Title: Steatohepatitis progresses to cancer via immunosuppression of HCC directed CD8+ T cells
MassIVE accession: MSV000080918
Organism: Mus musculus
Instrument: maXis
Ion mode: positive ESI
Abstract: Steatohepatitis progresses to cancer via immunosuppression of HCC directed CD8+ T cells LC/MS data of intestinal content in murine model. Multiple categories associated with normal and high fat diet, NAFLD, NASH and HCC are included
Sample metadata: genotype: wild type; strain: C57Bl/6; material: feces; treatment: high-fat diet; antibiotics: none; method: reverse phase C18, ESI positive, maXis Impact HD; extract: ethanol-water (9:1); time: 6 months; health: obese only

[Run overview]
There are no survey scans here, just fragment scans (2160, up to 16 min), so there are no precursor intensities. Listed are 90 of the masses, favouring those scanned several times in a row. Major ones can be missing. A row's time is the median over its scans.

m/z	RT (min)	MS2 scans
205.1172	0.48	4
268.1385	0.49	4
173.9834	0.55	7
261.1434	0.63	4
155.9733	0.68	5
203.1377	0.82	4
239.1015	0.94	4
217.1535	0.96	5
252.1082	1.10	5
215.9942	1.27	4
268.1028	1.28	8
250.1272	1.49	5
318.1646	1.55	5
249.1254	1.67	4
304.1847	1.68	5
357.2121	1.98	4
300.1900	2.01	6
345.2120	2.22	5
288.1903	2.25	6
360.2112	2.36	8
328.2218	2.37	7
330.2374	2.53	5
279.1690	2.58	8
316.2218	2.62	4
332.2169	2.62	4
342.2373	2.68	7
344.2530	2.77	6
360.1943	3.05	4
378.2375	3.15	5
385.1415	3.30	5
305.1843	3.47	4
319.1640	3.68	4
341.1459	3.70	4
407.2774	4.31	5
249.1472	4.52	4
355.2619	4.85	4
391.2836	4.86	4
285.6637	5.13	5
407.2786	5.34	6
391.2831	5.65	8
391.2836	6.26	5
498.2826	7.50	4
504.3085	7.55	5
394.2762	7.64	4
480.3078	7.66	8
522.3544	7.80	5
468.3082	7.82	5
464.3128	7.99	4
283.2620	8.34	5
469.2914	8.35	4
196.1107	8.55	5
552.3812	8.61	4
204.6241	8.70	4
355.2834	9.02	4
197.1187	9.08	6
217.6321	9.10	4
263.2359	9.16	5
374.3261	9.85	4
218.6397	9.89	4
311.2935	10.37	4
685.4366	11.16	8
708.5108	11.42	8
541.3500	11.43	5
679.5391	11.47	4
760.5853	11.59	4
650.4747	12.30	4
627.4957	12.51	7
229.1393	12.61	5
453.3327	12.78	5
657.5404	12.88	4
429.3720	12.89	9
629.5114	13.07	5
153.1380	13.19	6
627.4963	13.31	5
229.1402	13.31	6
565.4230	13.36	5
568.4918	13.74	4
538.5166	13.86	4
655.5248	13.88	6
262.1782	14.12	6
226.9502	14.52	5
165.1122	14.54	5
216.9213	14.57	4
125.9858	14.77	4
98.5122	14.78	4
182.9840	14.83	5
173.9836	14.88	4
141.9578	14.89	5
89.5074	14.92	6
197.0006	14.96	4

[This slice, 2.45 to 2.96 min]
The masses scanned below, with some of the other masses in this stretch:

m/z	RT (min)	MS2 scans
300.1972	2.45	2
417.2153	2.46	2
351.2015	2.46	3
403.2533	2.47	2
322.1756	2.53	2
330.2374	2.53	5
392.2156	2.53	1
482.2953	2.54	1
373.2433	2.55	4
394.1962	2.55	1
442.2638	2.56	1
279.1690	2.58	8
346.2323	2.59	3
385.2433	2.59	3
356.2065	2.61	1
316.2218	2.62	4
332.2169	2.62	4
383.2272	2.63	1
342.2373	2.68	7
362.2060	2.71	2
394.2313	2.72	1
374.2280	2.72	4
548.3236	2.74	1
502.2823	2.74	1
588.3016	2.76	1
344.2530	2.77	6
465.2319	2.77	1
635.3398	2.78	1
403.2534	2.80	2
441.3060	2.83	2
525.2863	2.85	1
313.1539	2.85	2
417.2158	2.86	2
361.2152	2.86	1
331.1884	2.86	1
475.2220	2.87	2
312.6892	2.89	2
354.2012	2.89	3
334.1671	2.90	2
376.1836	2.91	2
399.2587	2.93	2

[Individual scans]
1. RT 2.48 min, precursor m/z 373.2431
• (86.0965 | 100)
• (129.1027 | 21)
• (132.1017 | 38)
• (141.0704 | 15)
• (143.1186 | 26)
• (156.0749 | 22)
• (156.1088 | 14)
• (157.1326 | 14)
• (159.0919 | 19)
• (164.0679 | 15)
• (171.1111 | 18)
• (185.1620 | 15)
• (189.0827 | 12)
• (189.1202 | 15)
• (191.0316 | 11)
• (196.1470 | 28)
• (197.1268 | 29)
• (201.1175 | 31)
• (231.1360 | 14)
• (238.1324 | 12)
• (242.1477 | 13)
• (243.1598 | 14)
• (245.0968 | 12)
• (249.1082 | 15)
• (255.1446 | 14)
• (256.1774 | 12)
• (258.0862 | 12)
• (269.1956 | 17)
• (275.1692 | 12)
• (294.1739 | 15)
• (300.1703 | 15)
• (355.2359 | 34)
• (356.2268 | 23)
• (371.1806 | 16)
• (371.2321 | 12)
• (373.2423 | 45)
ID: Tentative composition C17H33N4O5+. A better scan would help confirm this. Estimated probability 0.80.
Ranked candidates for C17H32N4O5 [M+H]+:
Leu-Gln-Leu, CC(C)CC(N)C(=O)NC(CCC(N)=O)C(=O)NC(CC(C)C)C(=O)O (0.04)
Gln-Ile-Ile, CCC(C)C(NC(=O)C(NC(=O)C(N)CCC(N)=O)C(C)CC)C(=O)O (0.03)
Gln-Ile-Leu, CCC(C)C(NC(=O)C(N)CCC(N)=O)C(=O)NC(CC(C)C)C(=O)O (0.03)
something else (0.90)
Peak assignments:
m/z 86.0965 C5H12N+
m/z 129.1027 C6H13N2O+
m/z 132.1017 C6H14NO2+
m/z 141.0704 C11H9+
m/z 143.1186 C7H15N2O+
m/z 156.0749 C6H10N3O2+
m/z 157.1326 C8H17N2O+
m/z 159.0919 C10H11N2+
m/z 171.1111 C8H15N2O2+
m/z 197.1268 C10H17N2O2+ (loss of C7H16N2O3)
m/z 231.1360 C15H19O2+
m/z 242.1477 C11H20N3O3+ (loss of C6H13NO2)
m/z 255.1446 C11H19N4O3+ (loss of C6H14O2)
m/z 269.1956 C13H25N4O2+ (loss of C4H8O3)
m/z 275.1692 C11H23N4O4+ (loss of C6H10O)
m/z 373.2423 precursor

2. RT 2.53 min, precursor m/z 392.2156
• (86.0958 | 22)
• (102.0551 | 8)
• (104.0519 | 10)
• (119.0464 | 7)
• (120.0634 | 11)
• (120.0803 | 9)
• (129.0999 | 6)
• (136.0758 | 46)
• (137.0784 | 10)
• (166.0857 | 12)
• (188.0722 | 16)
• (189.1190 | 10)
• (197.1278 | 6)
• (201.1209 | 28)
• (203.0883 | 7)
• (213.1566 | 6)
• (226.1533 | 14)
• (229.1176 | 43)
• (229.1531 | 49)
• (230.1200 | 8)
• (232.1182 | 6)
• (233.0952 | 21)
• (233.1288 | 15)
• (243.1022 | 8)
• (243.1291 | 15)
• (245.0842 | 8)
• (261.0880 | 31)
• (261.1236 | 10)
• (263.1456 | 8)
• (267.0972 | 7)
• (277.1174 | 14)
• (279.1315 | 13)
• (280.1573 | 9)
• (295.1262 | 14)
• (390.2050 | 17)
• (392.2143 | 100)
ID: Likely formula C20H29N3O5 ([M+H]+, ion C20H30N3O5+). A better scan would help confirm this. Estimated probability 0.75.
Ranked candidates for C20H29N3O5 [M+H]+:
Tyr-Pro-Ile, CCC(C)C(NC(=O)C1CCCN1C(=O)C(N)Cc1ccc(O)cc1)C(=O)O (0.17)
Tyr-Pro-Leu, CC(C)CC(NC(=O)C1CCCN1C(=O)C(N)Cc1ccc(O)cc1)C(=O)O (0.05)
Leu-Tyr-Pro, CC(C)CC(N)C(=O)NC(Cc1ccc(O)cc1)C(=O)N1CCCC1C(=O)O (0.04)
Tyr-Leu-Pro, CC(C)CC(NC(=O)C(N)Cc1ccc(O)cc1)C(=O)N1CCCC1C(=O)O (0.03)
Ile-Tyr-Pro, CCC(C)C(N)C(=O)NC(Cc1ccc(O)cc1)C(=O)N1CCCC1C(=O)O (0.03)
something else (0.68)
Peak assignments:
m/z 86.0958 C5H12N+
m/z 102.0551 C4H8NO2+
m/z 120.0803 C8H10N+
m/z 136.0758 C8H10NO+
m/z 166.0857 C9H12NO2+
m/z 197.1278 C10H17N2O2+ (loss of C10H13NO3)
m/z 226.1533 C11H20N3O2+ (loss of C9H10O3)
m/z 229.1176 C10H17N2O4+ (loss of C10H13NO)
m/z 229.1531 C11H21N2O3+ (loss of C9H9NO2)
m/z 232.1182 C10H18NO5+ (loss of C10H12N2)
m/z 233.0952 C17H13O+
m/z 233.1288 C13H17N2O2+ (loss of C7H13NO3)
m/z 243.1022 C15H15O3+ (loss of C5H15N3O2)
m/z 261.0880 C13H13N2O4+ (loss of C7H17NO)
m/z 261.1236 C14H17N2O3+ (loss of C6H13NO2)
m/z 267.0972 C12H15N2O5+ (loss of C8H15N)
m/z 277.1174 C14H17N2O4+ (loss of C6H13NO)
m/z 279.1315 C14H19N2O4+ (loss of C6H11NO)
m/z 295.1262 C14H19N2O5+ (loss of C6H11N)
m/z 392.2143 precursor

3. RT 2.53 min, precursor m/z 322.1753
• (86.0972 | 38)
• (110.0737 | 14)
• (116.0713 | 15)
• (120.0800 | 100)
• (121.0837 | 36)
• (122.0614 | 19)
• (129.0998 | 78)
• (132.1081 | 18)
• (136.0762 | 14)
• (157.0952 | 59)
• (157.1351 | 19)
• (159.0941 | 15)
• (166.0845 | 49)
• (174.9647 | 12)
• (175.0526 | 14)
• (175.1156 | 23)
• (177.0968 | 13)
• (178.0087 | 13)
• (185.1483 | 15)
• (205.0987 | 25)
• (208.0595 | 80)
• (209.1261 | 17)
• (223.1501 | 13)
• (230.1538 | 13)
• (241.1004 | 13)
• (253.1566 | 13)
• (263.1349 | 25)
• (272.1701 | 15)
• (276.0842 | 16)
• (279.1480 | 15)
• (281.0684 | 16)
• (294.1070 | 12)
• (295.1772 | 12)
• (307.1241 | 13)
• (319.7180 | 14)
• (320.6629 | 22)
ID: Likely formula C16H23N3O4 ([M+H]+, ion C16H24N3O4+).

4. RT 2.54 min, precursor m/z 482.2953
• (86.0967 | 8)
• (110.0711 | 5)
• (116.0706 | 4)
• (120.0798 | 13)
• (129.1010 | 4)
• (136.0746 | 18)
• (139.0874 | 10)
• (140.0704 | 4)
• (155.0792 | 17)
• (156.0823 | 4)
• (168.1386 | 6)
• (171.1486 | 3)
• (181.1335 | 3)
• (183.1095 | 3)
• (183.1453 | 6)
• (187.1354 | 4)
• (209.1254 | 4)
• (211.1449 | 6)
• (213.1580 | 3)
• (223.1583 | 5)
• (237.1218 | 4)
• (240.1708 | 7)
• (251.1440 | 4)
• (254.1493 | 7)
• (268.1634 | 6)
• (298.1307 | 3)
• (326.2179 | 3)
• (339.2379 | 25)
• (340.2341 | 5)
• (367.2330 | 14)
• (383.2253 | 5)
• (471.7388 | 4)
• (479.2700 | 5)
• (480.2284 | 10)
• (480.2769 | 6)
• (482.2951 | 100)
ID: Likely formula C23H39N5O6 ([M+H]+, ion C23H40N5O6+). Estimated probability 0.88. Likely class: Polypeptides. A better scan would help confirm this.
Peak assignments:
m/z 86.0967 C5H12N+
m/z 110.0711 C5H8N3+
m/z 116.0706 C5H10NO2+
m/z 120.0798 C8H10N+
m/z 129.1010 C6H13N2O+
m/z 136.0746 C8H10NO+
m/z 140.0704 C7H10NO2+
m/z 168.1386 C10H18NO+
m/z 171.1486 C9H19N2O+
m/z 181.1335 C10H17N2O+
m/z 183.1095 C4H15N4O4+
m/z 211.1449 C11H19N2O2+
m/z 213.1580 C11H21N2O2+
m/z 237.1218 C12H17N2O3+
m/z 240.1708 C12H22N3O2+
m/z 251.1440 C18H19O+
m/z 254.1493 C12H20N3O3+
m/z 268.1634 C13H22N3O3+
m/z 326.2179 C15H28N5O3+ (loss of C8H12O3)
m/z 339.2379 C17H31N4O3+ (loss of C6H9NO3)
m/z 340.2341 C16H30N5O3+ (loss of C7H10O3)
m/z 367.2330 C18H31N4O4+ (loss of C5H9NO2)
m/z 383.2253 C18H31N4O5+ (loss of C5H9NO)
m/z 482.2951 precursor

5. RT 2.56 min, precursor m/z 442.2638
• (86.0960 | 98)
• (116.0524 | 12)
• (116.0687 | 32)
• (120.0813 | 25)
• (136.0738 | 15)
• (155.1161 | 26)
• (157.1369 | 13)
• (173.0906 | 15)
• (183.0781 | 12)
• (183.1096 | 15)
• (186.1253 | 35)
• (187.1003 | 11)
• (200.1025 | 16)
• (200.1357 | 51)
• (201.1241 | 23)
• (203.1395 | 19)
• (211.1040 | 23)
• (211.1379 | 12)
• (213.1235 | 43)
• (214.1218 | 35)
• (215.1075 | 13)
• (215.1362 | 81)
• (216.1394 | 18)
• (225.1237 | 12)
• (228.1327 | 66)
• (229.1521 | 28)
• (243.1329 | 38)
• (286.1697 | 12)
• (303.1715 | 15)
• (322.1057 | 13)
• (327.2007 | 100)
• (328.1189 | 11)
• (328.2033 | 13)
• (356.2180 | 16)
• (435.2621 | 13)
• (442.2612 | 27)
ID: Likely formula C20H35N5O6 ([M+H]+, ion C20H36N5O6+). A better scan would help confirm this. Estimated probability 0.78.
Ranked candidates for C20H35N5O6 [M+H]+:
CCC(C)C(NC(=O)C1CCCN1C(=O)C(NC(=O)C(N)CC(N)=O)C(C)C)C(=O)O (in silico) (0.08)
CC(C)CC(NC(=O)C1CCCN1C(=O)C(NC(=O)C(N)CC(N)=O)C(C)C)C(=O)O (in silico) (0.05)
something else (0.87)
Peak assignments:
m/z 86.0960 C5H12N+
m/z 120.0813 C8H10N+
m/z 173.0906 C7H13N2O3+
m/z 183.1096 C4H15N4O4+
m/z 200.1025 C8H14N3O3+
m/z 201.1241 C9H17N2O3+
m/z 203.1395 C9H19N2O3+
m/z 211.1379 C6H19N4O4+
m/z 213.1235 C10H17N2O3+
m/z 214.1218 C14H16NO+
m/z 215.1075 C14H15O2+
m/z 225.1237 C11H17N2O3+
m/z 228.1327 C10H18N3O3+
m/z 243.1329 C11H19N2O4+ (loss of C9H17N3O2)
m/z 286.1697 C8H24N5O6+ (loss of C12H12)
m/z 303.1715 C17H23N2O3+
m/z 327.2007 C15H27N4O4+ (loss of C5H9NO2)
m/z 356.2180 C17H30N3O5+ (loss of C3H6N2O)
m/z 442.2612 precursor

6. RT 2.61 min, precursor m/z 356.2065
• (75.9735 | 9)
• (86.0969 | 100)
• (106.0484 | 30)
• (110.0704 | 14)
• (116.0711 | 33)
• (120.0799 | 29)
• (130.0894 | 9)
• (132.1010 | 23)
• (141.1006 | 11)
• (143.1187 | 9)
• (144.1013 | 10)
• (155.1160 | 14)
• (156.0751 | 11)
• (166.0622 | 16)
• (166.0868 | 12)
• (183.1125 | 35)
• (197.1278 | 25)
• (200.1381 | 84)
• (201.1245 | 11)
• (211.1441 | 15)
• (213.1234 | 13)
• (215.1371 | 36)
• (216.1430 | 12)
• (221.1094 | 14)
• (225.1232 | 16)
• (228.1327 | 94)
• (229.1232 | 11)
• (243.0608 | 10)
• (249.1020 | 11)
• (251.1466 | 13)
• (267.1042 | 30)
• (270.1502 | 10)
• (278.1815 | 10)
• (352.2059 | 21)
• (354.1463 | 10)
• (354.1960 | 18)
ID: Small ions: 116.0711 C5H10NO2+, 106.0484 C3H8NO3+, 86.0969 C5H12N+. Often a marker: 86.0969 (leucine or isoleucine immonium); isomers are possible.

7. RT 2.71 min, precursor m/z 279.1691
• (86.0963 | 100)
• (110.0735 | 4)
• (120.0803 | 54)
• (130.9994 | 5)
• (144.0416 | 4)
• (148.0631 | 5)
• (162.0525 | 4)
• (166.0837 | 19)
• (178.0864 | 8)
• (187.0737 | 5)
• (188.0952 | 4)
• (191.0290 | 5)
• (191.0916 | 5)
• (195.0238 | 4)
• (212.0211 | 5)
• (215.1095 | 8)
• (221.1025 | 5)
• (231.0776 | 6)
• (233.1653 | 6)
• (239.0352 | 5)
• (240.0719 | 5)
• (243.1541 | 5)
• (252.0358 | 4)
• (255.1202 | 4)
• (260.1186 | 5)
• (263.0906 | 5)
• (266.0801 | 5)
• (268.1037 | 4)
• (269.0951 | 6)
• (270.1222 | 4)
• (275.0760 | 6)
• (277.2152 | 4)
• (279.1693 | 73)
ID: Tentatively H-Ile-Phe, CCC(C)C(N)C(=O)NC(Cc1ccccc1)C(=O)O or a related isomer (C15H22N2O3, [M+H]+). Estimated probability 0.69. Likely class: Carboxylic acids and derivatives. A better scan would help confirm this.
Ranked candidates for C15H22N2O3 [M+H]+:
H-Ile-Phe, CCC(C)C(N)C(=O)NC(Cc1ccccc1)C(=O)O (0.26)
H-Leu-Phe-OH, CC(C)CC(N)C(=O)NC(Cc1ccccc1)C(=O)O (0.16)
something else (0.58)
Peak assignments:
m/z 86.0963 C5H12N+ (loss of C10H11NO3)
m/z 120.0803 C8H10N+ (loss of C7H13NO3)
m/z 178.0864 C10H12NO2+ (loss of C5H11NO)
m/z 187.0737 C12H11O2+
m/z 233.1653 C14H21N2O+ (loss of CH2O2)
m/z 279.1693 precursor

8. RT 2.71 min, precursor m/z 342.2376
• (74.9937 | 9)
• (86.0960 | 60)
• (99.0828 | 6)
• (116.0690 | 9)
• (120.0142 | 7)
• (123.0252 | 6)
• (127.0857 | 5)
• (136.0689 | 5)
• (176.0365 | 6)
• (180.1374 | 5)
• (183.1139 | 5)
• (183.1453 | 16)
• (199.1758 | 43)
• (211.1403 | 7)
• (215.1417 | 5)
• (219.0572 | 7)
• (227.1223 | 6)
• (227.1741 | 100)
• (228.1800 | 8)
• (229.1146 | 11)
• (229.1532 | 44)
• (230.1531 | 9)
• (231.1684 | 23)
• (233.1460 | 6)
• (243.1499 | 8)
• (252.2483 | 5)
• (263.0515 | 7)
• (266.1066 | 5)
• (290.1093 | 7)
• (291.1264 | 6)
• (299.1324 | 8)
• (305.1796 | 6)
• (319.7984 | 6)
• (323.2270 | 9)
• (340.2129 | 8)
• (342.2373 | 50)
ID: Likely formula C17H31N3O4 ([M+H]+, ion C17H32N3O4+). Estimated probability 0.82.
Ranked candidates for C17H31N3O4 [M+H]+:
Leu-Ile-Pro, CCC(C)C(NC(=O)C(N)CC(C)C)C(=O)N1CCCC1C(=O)O (0.10)
Leu-Leu-Pro, CC(C)CC(N)C(=O)NC(CC(C)C)C(=O)N1CCCC1C(=O)O (0.09)
CNC(C(=O)N(C)C(C(=O)N1CCCC1C(=O)O)C(C)C)C(C)C (0.07)
Ile-Leu-Pro, CCC(C)C(N)C(=O)NC(CC(C)C)C(=O)N1CCCC1C(=O)O (0.07)
Ile-Ile-Pro, CCC(C)C(N)C(=O)NC(C(=O)N1CCCC1C(=O)O)C(C)CC (0.07)
something else (0.60)
Peak assignments:
m/z 86.0960 C5H12N+
m/z 116.0690 C5H10NO2+
m/z 127.0857 C6H11N2O+
m/z 180.1374 C11H18NO+ (loss of C6H14N2O3)
m/z 215.1417 C15H19O+
m/z 227.1741 C12H23N2O2+ (loss of C5H9NO2)
m/z 229.1532 C11H21N2O3+ (loss of C6H11NO)
m/z 230.1531 C15H20NO+
m/z 231.1684 C11H23N2O3+ (loss of C6H9NO)
m/z 243.1499 C15H19N2O+
m/z 342.2373 precursor

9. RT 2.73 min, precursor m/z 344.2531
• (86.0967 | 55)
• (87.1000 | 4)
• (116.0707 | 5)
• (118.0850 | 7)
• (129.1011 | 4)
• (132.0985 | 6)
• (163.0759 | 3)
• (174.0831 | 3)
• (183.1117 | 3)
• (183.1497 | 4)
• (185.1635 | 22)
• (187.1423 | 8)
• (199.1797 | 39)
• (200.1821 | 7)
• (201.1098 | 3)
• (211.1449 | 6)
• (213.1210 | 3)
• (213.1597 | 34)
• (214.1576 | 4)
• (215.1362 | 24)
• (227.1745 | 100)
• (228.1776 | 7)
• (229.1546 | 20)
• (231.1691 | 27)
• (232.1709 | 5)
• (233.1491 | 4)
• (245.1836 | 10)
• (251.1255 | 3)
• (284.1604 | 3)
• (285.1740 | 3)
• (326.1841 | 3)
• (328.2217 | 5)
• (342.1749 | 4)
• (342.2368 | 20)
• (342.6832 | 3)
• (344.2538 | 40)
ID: Tentatively Leu-Ile-Val, CCC(C)C(NC(=O)C(N)CC(C)C)C(=O)NC(C(=O)O)C(C)C or a related isomer (C17H33N3O4, [M+H]+). Estimated probability 0.51.
Peak assignments:
m/z 86.0967 C5H12N+
m/z 116.0707 C5H10NO2+
m/z 118.0850 C5H12NO2+
m/z 129.1011 C6H13N2O+
m/z 183.1497 C10H19N2O+ (loss of C7H15NO3)
m/z 185.1635 C10H21N2O+ (loss of C7H13NO3)
m/z 187.1423 C9H19N2O2+ (loss of C8H15NO2)
m/z 199.1797 C11H23N2O+ (loss of C6H11NO3)
m/z 211.1449 C11H19N2O2+ (loss of C6H15NO2)
m/z 213.1597 C11H21N2O2+ (loss of C6H13NO2)
m/z 214.1576 C15H20N+
m/z 227.1745 C12H23N2O2+ (loss of C5H11NO2)
m/z 229.1546 C11H21N2O3+ (loss of C6H13NO)
m/z 231.1691 C11H23N2O3+ (loss of C6H11NO)
m/z 245.1836 C12H25N2O3+ (loss of C5H9NO)
m/z 328.2217 C16H30N3O4+ (loss of CH4)
m/z 344.2538 precursor

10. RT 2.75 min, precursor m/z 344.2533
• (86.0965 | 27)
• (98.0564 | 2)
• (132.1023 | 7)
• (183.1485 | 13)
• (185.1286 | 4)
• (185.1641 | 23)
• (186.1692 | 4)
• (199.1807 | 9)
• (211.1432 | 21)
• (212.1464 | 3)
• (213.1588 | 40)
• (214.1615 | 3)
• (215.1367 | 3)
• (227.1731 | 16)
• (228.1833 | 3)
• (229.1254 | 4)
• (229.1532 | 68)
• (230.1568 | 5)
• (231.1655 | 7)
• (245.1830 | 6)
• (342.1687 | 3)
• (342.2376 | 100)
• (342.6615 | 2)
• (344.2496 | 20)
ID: Likely formula C17H33N3O4 ([M+H]+, ion C17H34N3O4+). Estimated probability 0.98.
Peak assignments:
m/z 86.0965 C5H12N+
m/z 132.1023 C6H14NO2+
m/z 183.1485 C10H19N2O+ (loss of C7H15NO3)
m/z 185.1286 C9H17N2O2+ (loss of C8H17NO2)
m/z 185.1641 C10H21N2O+ (loss of C7H13NO3)
m/z 199.1807 C11H23N2O+ (loss of C6H11NO3)
m/z 211.1432 C11H19N2O2+ (loss of C6H15NO2)
m/z 213.1588 C11H21N2O2+ (loss of C6H13NO2)
m/z 227.1731 C12H23N2O2+ (loss of C5H11NO2)
m/z 229.1532 C11H21N2O3+ (loss of C6H13NO)
m/z 245.1830 C12H25N2O3+ (loss of C5H9NO)
m/z 344.2496 precursor

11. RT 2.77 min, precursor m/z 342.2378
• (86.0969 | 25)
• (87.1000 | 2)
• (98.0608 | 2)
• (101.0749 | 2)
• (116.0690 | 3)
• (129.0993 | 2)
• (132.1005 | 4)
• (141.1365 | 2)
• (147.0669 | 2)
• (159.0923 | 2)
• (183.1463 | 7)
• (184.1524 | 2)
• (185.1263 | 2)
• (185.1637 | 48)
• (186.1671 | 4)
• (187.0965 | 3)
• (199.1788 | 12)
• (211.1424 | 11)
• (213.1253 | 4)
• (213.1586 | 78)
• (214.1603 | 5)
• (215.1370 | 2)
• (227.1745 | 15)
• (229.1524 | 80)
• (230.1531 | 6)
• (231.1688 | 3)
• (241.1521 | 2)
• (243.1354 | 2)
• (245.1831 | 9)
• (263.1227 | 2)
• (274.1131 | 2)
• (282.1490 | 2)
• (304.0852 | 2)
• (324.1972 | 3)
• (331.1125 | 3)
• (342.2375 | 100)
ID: Tentatively diprotin A, CCC(C)C(N)C(=O)N1CCCC1C(=O)NC(C(=O)O)C(C)CC or a related isomer (C17H31N3O4, [M+H]+). Estimated probability 0.60. Likely class: Carboxylic acids and derivatives.
Ranked candidates for C17H31N3O4 [M+H]+:
diprotin A, CCC(C)C(N)C(=O)N1CCCC1C(=O)NC(C(=O)O)C(C)CC (0.15)
something else (0.85)
Peak assignments:
m/z 86.0969 C5H12N+
m/z 132.1005 C6H14NO2+
m/z 185.1637 C10H21N2O+ (loss of C7H11NO3)
m/z 199.1788 C11H23N2O+ (loss of C6H9NO3)
m/z 211.1424 C11H19N2O2+ (loss of C6H13NO2)
m/z 213.1253 C15H17O+
m/z 213.1586 C11H21N2O2+ (loss of C6H11NO2)
m/z 227.1745 C12H23N2O2+ (loss of C5H9NO2)
m/z 229.1524 C11H21N2O3+ (loss of C6H11NO)
m/z 231.1688 C11H23N2O3+ (loss of C6H9NO)
m/z 245.1831 C12H25N2O3+ (loss of C5H7NO)
m/z 342.2375 precursor

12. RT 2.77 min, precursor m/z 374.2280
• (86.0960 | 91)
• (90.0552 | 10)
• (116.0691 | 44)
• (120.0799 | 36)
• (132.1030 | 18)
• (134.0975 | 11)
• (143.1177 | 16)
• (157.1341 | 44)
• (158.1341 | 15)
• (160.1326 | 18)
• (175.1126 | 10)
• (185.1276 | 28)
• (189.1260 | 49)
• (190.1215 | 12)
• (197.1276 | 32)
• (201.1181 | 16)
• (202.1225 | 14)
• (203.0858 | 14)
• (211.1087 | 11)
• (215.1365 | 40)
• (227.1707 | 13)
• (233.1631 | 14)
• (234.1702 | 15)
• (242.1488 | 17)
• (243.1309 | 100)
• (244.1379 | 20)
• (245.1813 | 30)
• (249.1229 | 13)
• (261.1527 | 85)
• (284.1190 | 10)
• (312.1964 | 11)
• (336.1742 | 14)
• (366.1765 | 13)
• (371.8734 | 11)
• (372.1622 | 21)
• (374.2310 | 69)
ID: Small ions: 157.1341 C8H17N2O+, 120.0799 C8H10N+, 116.0691 C5H10NO2+, 90.0552 C3H8NO2+, 86.0960 C5H12N+. Often a marker: 120.0799 (phenylalanine immonium), 86.0960 (leucine or isoleucine immonium); isomers are possible.

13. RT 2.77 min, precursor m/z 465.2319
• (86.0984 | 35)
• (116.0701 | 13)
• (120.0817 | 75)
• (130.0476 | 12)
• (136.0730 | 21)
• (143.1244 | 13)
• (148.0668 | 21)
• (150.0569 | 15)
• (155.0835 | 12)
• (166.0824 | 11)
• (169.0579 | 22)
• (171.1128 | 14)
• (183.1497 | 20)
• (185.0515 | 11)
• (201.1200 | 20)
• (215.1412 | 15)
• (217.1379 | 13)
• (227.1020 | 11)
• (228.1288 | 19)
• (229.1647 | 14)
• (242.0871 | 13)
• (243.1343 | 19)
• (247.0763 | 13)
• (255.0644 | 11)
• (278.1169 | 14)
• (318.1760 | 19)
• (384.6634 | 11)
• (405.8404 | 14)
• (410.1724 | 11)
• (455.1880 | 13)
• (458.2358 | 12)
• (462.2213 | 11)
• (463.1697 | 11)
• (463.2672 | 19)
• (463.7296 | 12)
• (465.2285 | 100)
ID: Tentative composition C22H33N4O7+. The call may need more than this one scan.

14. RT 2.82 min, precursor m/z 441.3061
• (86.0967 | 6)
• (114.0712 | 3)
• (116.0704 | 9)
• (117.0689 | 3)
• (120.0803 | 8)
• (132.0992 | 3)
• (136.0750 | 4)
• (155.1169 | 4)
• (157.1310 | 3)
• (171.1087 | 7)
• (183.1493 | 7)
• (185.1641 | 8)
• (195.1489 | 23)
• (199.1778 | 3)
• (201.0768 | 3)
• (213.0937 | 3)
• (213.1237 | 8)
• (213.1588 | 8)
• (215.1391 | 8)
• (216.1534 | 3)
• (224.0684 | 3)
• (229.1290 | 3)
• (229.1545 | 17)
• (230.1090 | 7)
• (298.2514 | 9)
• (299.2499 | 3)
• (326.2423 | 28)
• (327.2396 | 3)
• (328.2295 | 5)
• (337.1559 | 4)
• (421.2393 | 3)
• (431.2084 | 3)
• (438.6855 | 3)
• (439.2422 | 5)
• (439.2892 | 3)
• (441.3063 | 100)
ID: Likely formula C22H40N4O5 ([M+H]+, ion C22H41N4O5+). Estimated probability 0.89.
Peak assignments:
m/z 86.0967 C5H12N+
m/z 116.0704 C5H10NO2+
m/z 117.0689 C9H9+
m/z 120.0803 C8H10N+
m/z 136.0750 C8H10NO+
m/z 155.1169 C8H15N2O+
m/z 183.1493 C10H19N2O+
m/z 185.1641 C10H21N2O+
m/z 195.1489 C11H19N2O+
m/z 201.0768 C10H9N4O+
m/z 213.1237 C10H17N2O3+
m/z 213.1588 C11H21N2O2+
m/z 215.1391 C10H19N2O3+
m/z 229.1290 C9H17N4O3+
m/z 229.1545 C11H21N2O3+
m/z 298.2514 C21H32N+
m/z 326.2423 C17H32N3O3+ (loss of C5H9NO2)
m/z 441.3063 precursor

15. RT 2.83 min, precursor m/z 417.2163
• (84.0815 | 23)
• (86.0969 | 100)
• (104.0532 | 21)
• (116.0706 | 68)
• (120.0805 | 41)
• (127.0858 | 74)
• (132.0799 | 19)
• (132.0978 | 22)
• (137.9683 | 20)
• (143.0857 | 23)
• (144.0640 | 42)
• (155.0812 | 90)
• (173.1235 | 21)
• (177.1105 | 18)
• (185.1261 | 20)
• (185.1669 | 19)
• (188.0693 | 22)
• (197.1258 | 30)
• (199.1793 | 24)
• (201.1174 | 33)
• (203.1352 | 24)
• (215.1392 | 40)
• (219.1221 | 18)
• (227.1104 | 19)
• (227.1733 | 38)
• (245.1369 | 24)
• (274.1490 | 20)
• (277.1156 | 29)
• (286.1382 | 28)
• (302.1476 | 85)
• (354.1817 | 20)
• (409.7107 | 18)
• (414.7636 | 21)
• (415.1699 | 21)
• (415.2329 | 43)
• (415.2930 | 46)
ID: Small ions: 143.0857 C11H11+, 132.0799 C9H10N+, 120.0805 C8H10N+, 116.0706 C5H10NO2+, 86.0969 C5H12N+, 84.0815 C5H10N+. Often a marker: 120.0805 (phenylalanine immonium), 86.0969 (leucine or isoleucine immonium), 84.0815 (lysine or pipecolate immonium); isomers are possible.

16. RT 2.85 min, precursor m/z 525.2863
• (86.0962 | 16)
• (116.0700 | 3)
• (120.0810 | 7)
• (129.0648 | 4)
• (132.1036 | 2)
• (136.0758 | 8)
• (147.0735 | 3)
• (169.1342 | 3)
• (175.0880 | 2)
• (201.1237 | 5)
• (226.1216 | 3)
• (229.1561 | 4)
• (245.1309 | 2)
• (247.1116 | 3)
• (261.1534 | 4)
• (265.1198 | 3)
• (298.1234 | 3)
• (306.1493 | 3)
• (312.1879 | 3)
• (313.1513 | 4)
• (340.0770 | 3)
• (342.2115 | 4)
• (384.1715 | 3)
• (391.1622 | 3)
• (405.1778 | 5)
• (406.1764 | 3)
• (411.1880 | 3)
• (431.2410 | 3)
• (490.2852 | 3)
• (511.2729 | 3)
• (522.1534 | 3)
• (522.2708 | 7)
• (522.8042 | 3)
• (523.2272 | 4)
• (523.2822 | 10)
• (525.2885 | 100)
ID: Small ions: 169.1342 C9H17N2O+, 120.0810 C8H10N+, 116.0700 C5H10NO2+, 86.0962 C5H12N+. Often a marker: 120.0810 (phenylalanine immonium), 86.0962 (leucine or isoleucine immonium); isomers are possible.

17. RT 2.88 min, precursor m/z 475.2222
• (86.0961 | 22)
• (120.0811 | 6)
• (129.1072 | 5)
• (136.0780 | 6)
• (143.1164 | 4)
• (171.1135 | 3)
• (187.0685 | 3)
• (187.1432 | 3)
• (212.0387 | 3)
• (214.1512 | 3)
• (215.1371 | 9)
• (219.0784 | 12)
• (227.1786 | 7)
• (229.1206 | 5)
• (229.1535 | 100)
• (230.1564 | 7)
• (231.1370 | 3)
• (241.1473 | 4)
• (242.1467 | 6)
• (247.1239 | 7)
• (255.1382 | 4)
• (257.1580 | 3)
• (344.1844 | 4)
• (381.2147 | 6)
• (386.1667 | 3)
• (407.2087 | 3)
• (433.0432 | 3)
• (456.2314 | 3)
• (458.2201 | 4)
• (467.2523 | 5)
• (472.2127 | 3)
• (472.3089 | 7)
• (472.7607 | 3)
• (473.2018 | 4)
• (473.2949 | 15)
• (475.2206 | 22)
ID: Likely formula C20H34N4O7S ([M+H]+, ion C20H35N4O7S+). Estimated probability 0.74.
Ranked candidates for C20H34N4O7S [M+H]+:
CCC(C)C(NC(=O)C1CCCN1C(=O)C(CCSC)NC(=O)C(N)CC(=O)O)C(=O)O (in silico) (0.09)
CSCCC(NC(=O)C(N)CC(=O)O)C(=O)N1CCCC1C(=O)NC(CC(C)C)C(=O)O (in silico) (0.04)
something else (0.87)
Peak assignments:
m/z 86.0961 C5H12N+
m/z 120.0811 C8H10N+
m/z 136.0780 C5H14NOS+
m/z 215.1371 C10H19N2O3+
m/z 227.1786 C17H23+
m/z 229.1206 C15H17O2+
m/z 229.1535 C11H21N2O3+
m/z 344.1844 C12H30N3O6S+ (loss of C8H5NO)
m/z 475.2206 precursor

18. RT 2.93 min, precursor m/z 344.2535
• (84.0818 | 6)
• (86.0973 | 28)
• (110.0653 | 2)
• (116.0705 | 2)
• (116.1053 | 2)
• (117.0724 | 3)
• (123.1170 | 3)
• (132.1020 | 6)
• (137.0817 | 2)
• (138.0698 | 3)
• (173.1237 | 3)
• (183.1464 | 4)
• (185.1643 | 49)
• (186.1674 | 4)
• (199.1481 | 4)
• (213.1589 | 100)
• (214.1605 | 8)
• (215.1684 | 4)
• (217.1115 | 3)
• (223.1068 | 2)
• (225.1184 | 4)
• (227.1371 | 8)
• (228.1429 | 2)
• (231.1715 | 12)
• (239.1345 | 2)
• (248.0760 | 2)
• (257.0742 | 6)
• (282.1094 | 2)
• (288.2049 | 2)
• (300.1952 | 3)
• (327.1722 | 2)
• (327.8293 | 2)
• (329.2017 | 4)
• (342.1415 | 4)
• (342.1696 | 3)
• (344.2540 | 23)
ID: Tentatively Ile-Val-Leu, CCC(C)C(N)C(=O)NC(C(=O)NC(CC(C)C)C(=O)O)C(C)C or a related isomer (C17H33N3O4, [M+H]+). Estimated probability 0.50. Likely class: Polypeptides.
Peak assignments:
m/z 86.0973 C5H12N+
m/z 132.1020 C6H14NO2+
m/z 185.1643 C10H21N2O+ (loss of C7H13NO3)
m/z 213.1589 C11H21N2O2+ (loss of C6H13NO2)
m/z 227.1371 C11H19N2O3+ (loss of C6H15NO)
m/z 344.2540 precursor

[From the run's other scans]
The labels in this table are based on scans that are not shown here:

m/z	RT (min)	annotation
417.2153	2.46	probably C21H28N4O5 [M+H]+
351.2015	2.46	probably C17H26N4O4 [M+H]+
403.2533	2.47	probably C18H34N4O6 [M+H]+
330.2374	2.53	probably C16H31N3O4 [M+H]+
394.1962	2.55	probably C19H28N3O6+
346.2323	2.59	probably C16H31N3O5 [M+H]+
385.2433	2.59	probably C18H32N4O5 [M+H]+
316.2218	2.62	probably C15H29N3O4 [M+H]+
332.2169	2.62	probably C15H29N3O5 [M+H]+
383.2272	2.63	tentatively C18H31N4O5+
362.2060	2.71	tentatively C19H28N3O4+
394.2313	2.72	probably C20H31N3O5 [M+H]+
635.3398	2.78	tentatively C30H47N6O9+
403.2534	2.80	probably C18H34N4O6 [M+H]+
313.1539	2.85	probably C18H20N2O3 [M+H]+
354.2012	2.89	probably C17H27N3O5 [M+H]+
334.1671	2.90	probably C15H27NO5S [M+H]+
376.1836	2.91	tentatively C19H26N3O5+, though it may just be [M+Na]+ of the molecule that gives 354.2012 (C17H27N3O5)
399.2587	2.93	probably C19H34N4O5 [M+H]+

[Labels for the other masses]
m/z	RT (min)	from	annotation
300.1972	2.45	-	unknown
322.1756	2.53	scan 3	probably C16H23N3O4 [M+H]+
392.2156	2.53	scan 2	probably C20H29N3O5 [M+H]+
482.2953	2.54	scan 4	probably C23H39N5O6 [M+H]+
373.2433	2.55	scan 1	tentatively C17H33N4O5+
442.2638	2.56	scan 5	probably C20H35N5O6 [M+H]+
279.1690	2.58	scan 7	tentatively H-Ile-Phe or an isomer, C15H22N2O3 [M+H]+
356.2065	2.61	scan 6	unknown
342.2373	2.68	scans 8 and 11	tentatively diprotin A or an isomer, C17H31N3O4 [M+H]+
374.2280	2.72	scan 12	unknown
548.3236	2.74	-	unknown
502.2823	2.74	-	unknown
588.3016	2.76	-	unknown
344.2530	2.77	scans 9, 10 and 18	tentatively Leu-Ile-Val or an isomer, C17H33N3O4 [M+H]+
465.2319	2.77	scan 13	tentatively C22H33N4O7+
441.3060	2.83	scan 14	probably C22H40N4O5 [M+H]+
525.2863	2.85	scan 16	unknown
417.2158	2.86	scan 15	unknown
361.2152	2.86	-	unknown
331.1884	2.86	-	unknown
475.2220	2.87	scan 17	probably C20H34N4O7S [M+H]+
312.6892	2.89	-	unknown